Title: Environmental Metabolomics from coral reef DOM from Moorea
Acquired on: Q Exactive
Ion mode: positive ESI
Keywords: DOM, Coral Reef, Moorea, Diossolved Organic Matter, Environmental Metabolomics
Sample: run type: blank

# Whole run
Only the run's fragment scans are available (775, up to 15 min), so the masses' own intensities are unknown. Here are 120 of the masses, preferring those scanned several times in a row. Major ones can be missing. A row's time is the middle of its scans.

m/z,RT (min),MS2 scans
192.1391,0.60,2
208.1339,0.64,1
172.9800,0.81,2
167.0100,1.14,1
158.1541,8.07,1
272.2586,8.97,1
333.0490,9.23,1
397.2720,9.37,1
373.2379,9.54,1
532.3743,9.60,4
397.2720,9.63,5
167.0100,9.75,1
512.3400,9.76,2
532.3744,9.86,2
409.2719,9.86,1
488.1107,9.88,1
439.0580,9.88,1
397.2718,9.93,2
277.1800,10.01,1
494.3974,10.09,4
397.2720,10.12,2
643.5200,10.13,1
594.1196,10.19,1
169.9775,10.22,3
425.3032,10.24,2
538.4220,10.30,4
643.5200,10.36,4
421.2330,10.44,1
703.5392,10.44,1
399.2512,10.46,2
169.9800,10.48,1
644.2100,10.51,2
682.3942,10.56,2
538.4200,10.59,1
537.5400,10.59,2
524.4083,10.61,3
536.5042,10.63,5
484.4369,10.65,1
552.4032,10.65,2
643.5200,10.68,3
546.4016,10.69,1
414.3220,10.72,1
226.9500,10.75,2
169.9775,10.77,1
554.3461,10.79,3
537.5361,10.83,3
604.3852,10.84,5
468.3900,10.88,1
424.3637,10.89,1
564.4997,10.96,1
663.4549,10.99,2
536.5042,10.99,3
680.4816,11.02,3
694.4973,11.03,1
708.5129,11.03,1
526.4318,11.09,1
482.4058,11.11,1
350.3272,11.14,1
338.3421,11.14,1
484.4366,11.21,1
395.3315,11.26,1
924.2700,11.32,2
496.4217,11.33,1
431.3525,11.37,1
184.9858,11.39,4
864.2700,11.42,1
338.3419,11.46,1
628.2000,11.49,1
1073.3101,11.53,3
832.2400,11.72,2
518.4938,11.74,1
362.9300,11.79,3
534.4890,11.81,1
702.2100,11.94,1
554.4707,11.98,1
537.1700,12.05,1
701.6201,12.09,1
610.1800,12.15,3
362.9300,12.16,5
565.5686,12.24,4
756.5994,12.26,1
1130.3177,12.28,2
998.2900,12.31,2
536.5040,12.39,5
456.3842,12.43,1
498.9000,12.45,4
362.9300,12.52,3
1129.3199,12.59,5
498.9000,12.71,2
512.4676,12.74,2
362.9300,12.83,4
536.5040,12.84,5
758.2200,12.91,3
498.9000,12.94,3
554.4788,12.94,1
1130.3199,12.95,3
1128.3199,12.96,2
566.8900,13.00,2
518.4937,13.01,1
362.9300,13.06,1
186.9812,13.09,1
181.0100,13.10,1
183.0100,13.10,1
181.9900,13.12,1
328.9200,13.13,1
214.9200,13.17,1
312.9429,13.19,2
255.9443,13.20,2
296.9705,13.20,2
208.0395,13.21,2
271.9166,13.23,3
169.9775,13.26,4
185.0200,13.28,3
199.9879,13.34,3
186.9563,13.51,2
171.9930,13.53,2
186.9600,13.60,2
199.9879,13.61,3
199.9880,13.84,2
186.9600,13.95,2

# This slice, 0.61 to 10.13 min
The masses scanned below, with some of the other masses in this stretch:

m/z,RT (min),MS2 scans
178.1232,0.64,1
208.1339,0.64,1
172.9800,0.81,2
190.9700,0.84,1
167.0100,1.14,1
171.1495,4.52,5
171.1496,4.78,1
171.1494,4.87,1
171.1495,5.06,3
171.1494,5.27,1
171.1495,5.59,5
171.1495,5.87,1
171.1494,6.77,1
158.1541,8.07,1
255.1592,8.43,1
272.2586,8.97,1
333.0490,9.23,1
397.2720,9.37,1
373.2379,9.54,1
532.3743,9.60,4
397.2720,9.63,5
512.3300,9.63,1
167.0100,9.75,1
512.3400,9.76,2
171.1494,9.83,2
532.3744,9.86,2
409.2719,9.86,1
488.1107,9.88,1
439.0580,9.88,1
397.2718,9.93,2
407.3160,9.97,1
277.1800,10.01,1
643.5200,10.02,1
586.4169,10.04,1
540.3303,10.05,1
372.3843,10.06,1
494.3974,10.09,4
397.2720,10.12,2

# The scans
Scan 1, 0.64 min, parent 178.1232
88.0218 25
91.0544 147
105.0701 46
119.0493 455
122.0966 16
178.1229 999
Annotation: The ion is C11H16NO+. (p = 1.00).
Peaks:
- 178.1229: C11H16NO+ (precursor)
- 119.0493: C8H7O+ (C3H9N lost)
- 105.0701: C8H9+ (C3H7NO lost)
- 91.0544: C7H7+ (C4H9NO lost)

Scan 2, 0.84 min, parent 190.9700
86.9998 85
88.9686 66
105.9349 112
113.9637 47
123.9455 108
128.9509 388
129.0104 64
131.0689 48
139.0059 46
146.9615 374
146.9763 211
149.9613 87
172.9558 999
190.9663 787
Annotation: Likely inorganic or metal-containing ion. (p = 0.80)

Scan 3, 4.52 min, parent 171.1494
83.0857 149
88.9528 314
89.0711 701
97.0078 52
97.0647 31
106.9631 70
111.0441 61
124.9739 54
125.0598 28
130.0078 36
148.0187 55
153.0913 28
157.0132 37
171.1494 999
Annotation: Likely formula C9H18N2O ([M+H]+, ion C9H19N2O+). (p = 0.96).
Peaks:
- 171.1494: C9H19N2O+ (precursor)
- 97.0647: C6H9O+ (C3H10N2 lost)
- 89.0711: C3H9N2O+ (C6H10 lost)
- 83.0857: C6H11+ (C3H8N2O lost)

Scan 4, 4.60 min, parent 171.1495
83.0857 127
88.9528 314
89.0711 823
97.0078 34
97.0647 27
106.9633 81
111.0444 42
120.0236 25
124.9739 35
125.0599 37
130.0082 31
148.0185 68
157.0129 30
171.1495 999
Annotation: Likely formula C9H18N2O ([M+H]+, ion C9H19N2O+). (p = 0.96).
Peaks:
- 171.1495: C9H19N2O+ (precursor)
- 89.0711: C3H9N2O+ (C6H10 lost)
- 83.0857: C6H11+ (C3H8N2O lost)

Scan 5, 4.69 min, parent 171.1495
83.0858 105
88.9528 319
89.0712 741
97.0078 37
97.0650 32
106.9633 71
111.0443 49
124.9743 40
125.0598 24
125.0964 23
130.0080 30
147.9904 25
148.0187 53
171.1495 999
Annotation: Likely formula C9H18N2O ([M+H]+, ion C9H19N2O+). (p = 0.96).
Peaks:
- 171.1495: C9H19N2O+ (precursor)
- 97.0650: C6H9O+ (C3H10N2 lost)
- 89.0712: C3H9N2O+ (C6H10 lost)
- 83.0858: C6H11+ (C3H8N2O lost)

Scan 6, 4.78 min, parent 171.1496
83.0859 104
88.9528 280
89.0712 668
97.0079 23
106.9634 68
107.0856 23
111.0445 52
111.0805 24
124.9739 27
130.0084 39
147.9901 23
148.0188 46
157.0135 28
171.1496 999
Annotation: Likely formula C9H18N2O ([M+H]+, ion C9H19N2O+). (p = 0.96).
Peaks:
- 171.1496: C9H19N2O+ (precursor)
- 89.0712: C3H9N2O+ (C6H10 lost)
- 83.0859: C6H11+ (C3H8N2O lost)

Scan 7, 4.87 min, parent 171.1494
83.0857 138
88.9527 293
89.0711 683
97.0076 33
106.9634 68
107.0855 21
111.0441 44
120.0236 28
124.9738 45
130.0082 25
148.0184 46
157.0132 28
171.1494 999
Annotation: Likely formula C9H18N2O ([M+H]+, ion C9H19N2O+). (p = 0.95).
Peaks:
- 171.1494: C9H19N2O+ (precursor)
- 89.0711: C3H9N2O+ (C6H10 lost)
- 83.0857: C6H11+ (C3H8N2O lost)

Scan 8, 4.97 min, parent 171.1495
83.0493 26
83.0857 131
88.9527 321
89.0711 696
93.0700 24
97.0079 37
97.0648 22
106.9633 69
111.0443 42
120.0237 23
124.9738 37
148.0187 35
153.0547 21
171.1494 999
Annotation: Likely formula C9H18N2O ([M+H]+, ion C9H19N2O+). (p = 0.96).
Peaks:
- 171.1494: C9H19N2O+ (precursor)
- 89.0711: C3H9N2O+ (C6H10 lost)
- 83.0857: C6H11+ (C3H8N2O lost)

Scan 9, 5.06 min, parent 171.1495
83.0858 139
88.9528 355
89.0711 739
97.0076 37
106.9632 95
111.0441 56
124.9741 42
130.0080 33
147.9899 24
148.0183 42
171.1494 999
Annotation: Likely formula C9H18N2O ([M+H]+, ion C9H19N2O+). (p = 0.95).
Peaks:
- 171.1494: C9H19N2O+ (precursor)
- 89.0711: C3H9N2O+ (C6H10 lost)
- 83.0858: C6H11+ (C3H8N2O lost)

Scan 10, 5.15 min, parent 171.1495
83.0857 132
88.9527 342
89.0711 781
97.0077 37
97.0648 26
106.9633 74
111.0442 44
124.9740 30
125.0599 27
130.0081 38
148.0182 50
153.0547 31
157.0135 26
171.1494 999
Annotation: Likely formula C9H18N2O ([M+H]+, ion C9H19N2O+). (p = 0.96).
Peaks:
- 171.1494: C9H19N2O+ (precursor)
- 89.0711: C3H9N2O+ (C6H10 lost)
- 83.0857: C6H11+ (C3H8N2O lost)

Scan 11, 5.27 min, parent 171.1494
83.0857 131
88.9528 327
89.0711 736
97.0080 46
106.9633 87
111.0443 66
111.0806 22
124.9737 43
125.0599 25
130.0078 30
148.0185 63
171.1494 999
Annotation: Likely formula C9H18N2O ([M+H]+, ion C9H19N2O+). (p = 0.95).
Peaks:
- 171.1494: C9H19N2O+ (precursor)
- 89.0711: C3H9N2O+ (C6H10 lost)
- 83.0857: C6H11+ (C3H8N2O lost)

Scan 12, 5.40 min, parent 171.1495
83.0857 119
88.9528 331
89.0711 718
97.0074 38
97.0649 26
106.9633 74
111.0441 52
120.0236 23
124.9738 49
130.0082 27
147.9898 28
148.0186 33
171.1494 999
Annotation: Likely formula C9H18N2O ([M+H]+, ion C9H19N2O+). (p = 0.95).
Peaks:
- 171.1494: C9H19N2O+ (precursor)
- 89.0711: C3H9N2O+ (C6H10 lost)
- 83.0857: C6H11+ (C3H8N2O lost)

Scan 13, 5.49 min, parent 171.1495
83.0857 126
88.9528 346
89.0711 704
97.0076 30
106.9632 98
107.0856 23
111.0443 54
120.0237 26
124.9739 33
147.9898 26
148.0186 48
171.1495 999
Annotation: Likely formula C9H18N2O ([M+H]+, ion C9H19N2O+). (p = 0.95).
Peaks:
- 171.1495: C9H19N2O+ (precursor)
- 89.0711: C3H9N2O+ (C6H10 lost)
- 83.0857: C6H11+ (C3H8N2O lost)

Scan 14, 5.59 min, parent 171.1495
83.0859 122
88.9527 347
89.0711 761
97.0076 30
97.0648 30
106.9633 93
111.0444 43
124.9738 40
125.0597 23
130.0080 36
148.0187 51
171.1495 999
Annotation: Likely formula C9H18N2O ([M+H]+, ion C9H19N2O+). (p = 0.96).
Peaks:
- 171.1495: C9H19N2O+ (precursor)
- 89.0711: C3H9N2O+ (C6H10 lost)
- 83.0859: C6H11+ (C3H8N2O lost)

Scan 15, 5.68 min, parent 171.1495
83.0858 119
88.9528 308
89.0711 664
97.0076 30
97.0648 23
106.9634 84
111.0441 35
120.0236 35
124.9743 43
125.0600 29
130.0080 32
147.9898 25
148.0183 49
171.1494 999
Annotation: Likely formula C9H18N2O ([M+H]+, ion C9H19N2O+). (p = 0.95).
Peaks:
- 171.1494: C9H19N2O+ (precursor)
- 89.0711: C3H9N2O+ (C6H10 lost)
- 83.0858: C6H11+ (C3H8N2O lost)

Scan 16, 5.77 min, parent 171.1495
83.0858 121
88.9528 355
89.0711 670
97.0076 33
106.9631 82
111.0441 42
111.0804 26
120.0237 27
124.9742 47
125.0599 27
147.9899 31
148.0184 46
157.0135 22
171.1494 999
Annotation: Likely formula C9H18N2O ([M+H]+, ion C9H19N2O+). (p = 0.95).
Peaks:
- 171.1494: C9H19N2O+ (precursor)
- 89.0711: C3H9N2O+ (C6H10 lost)
- 83.0858: C6H11+ (C3H8N2O lost)

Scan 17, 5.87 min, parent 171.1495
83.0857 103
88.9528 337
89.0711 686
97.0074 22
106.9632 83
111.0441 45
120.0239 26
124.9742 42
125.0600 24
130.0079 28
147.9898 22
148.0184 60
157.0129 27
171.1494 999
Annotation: Likely formula C9H18N2O ([M+H]+, ion C9H19N2O+). (p = 0.96).
Peaks:
- 171.1494: C9H19N2O+ (precursor)
- 89.0711: C3H9N2O+ (C6H10 lost)
- 83.0857: C6H11+ (C3H8N2O lost)

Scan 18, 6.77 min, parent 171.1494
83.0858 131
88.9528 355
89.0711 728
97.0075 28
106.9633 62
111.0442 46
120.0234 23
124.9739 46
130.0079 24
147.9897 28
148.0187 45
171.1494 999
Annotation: Likely formula C9H18N2O ([M+H]+, ion C9H19N2O+). (p = 0.95).
Peaks:
- 171.1494: C9H19N2O+ (precursor)
- 89.0711: C3H9N2O+ (C6H10 lost)
- 83.0858: C6H11+ (C3H8N2O lost)

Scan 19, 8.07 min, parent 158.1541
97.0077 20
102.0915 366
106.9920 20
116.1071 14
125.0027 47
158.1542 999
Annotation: Likely formula C9H19NO ([M+H]+, ion C9H20NO+). (p = 0.93).
Peaks:
- 158.1542: C9H20NO+ (precursor)
- 102.0915: C5H12NO+ (C4H8 lost)

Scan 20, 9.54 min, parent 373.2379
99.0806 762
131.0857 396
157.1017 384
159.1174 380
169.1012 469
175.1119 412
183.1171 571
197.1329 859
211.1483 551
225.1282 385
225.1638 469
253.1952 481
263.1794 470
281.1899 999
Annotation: The ion is C23H33O4+. (p = 0.96).
Peaks:
- 281.1899: C20H25O+ (C3H8O3 lost)
- 263.1794: C20H23+
- 253.1952: C19H25+
- 225.1638: C17H21+
- 225.1282: C16H17O+
- 211.1483: C16H19+
- 197.1329: C15H17+
- 183.1171: C14H15+
- 175.1119: C12H15O+
- 169.1012: C13H13+
- 159.1174: C12H15+
- 157.1017: C12H13+
- 131.0857: C10H11+
- 99.0806: C6H11O+

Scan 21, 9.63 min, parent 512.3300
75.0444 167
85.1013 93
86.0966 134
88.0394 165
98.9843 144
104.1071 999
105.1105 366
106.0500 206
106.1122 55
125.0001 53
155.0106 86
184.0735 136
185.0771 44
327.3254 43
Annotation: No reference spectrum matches. Formula: undetermined.

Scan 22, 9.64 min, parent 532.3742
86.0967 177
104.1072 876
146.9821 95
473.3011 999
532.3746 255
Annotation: Likely the lipid LPC O-18:0 (C26H56NO6P, [M+Na]+). (p = 0.84).
Peaks:
- 532.3746: C26H56NNaO6P+ (precursor)
- 473.3011: C23H47NaO6P+ (C3H9N lost)
- 146.9821: C2H5NaO4P+
- 104.1072: C5H14NO+
- 86.0967: C5H12N+

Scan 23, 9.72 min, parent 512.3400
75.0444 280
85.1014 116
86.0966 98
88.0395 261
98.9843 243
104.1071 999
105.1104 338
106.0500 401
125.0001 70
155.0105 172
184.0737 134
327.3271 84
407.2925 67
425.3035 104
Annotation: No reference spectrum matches. Formula: undetermined.

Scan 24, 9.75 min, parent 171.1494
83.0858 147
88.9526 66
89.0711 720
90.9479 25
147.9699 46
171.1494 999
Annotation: Likely formula C9H18N2O ([M+H]+, ion C9H19N2O+). (p = 0.92).
Ranked candidates for C9H18N2O [M+H]+:
- 2-amino-N-cyclohexylpropanamide, CC(N)C(=O)NC1CCCCC1: 8%
- 2-(methylamino)-N-(1-methylcyclopentyl)acetamide, CNCC(=O)NC1(C)CCCC1: 4%
- 1-Cyclohexyl-3-ethylurea, CCNC(=O)NC1CCCCC1: 4%
- something else: 84%
Peaks:
- 171.1494: C9H19N2O+ (precursor)
- 89.0711: C3H9N2O+ (C6H10 lost)
- 83.0858: C6H11+ (C3H8N2O lost)

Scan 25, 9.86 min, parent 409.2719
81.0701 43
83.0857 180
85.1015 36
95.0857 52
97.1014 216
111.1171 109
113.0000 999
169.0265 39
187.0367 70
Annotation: Likely formula C20H41O6P ([M+H]+, ion C20H42O6P+). (p = 0.85).
Ranked candidates for C20H41O6P [M+H]+:
- CCCCCCCCCCCCCCCC1OCC(COP(=O)(O)OC)O1 (in silico): 19%
- something else: 81%
Peaks:
- 187.0367: C4H12O6P+
- 113.0000: CH6O4P+
- 111.1171: C8H15+
- 97.1014: C7H13+
- 95.0857: C7H11+
- 83.0857: C6H11+
- 81.0701: C6H9+

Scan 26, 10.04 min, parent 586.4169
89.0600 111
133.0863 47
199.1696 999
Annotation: Likely CCCCCCCCCC(=O)OCCOCCOCCOCCOCCOCCOCCOCCOCCO (C28H56O11, [M+NH4]+). (p = 0.71). Likely class: Fatty Acyls.
Ranked candidates for C28H56O11 [M+NH4]+:
- CCCCCCCCCC(=O)OCCOCCOCCOCCOCCOCCOCCOCCOCCO: 71%
- something else: 29%
Peaks:
- 199.1696: C12H23O2+
- 133.0863: C6H13O3+
- 89.0600: C4H9O2+

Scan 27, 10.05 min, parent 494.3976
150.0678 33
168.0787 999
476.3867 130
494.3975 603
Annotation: Best ion formula, uncertain: C26H57NO5P+. (p = 0.84).
Peaks:
- 494.3975: C26H57NO5P+ (precursor)
- 476.3867: C26H55NO4P+ (H2O lost)
- 168.0787: C5H15NO3P+

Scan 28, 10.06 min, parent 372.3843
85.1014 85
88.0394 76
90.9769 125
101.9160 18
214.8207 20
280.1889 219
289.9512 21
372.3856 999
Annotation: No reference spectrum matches. Formula: undetermined.

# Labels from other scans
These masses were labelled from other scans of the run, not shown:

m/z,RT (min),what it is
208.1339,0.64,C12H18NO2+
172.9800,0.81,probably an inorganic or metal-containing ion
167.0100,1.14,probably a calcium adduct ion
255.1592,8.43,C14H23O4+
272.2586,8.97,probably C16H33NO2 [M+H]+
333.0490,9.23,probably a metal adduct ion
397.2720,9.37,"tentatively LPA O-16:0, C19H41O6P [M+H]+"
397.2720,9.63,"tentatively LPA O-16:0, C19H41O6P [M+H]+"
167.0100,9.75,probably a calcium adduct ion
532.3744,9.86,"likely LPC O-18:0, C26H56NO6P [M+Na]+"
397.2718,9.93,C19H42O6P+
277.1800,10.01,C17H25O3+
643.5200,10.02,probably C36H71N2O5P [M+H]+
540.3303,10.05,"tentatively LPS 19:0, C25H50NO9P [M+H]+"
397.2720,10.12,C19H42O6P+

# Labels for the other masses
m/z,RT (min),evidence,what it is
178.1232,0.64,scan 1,C11H16NO+
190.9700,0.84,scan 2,probably an inorganic or metal-containing ion
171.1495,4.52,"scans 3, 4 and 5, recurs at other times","probably C9H18N2O [M+H]+ (perhaps background, or a peak's tail)"
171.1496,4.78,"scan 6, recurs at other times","probably C9H18N2O [M+H]+ (perhaps background, or a peak's tail)"
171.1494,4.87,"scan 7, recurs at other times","probably C9H18N2O [M+H]+ (perhaps background, or a peak's tail)"
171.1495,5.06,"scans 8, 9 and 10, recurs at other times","probably C9H18N2O [M+H]+ (perhaps background, or a peak's tail)"
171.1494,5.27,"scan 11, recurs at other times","probably C9H18N2O [M+H]+ (perhaps background, or a peak's tail)"
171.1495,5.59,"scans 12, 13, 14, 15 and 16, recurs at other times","probably C9H18N2O [M+H]+ (perhaps background, or a peak's tail)"
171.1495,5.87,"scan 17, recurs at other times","probably C9H18N2O [M+H]+ (perhaps background, or a peak's tail)"
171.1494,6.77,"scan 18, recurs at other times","probably C9H18N2O [M+H]+ (perhaps background, or a peak's tail)"
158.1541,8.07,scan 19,probably C9H19NO [M+H]+
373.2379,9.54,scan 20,C23H33O4+
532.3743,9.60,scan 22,"likely LPC O-18:0, C26H56NO6P [M+Na]+"
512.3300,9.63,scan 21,unknown
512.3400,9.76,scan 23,unknown
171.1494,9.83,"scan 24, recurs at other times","probably C9H18N2O [M+H]+ (perhaps background, or a peak's tail)"
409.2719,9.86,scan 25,probably C20H41O6P [M+H]+
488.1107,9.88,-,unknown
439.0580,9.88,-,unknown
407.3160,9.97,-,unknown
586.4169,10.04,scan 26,"likely CCCCCCCCCC(=O)OCCOCCOCCOCCOCCOCCOCCOCCOCCO, C28H56O11 [M+NH4]+, usually a lab contaminant"
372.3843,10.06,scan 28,unknown
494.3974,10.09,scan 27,tentatively C26H57NO5P+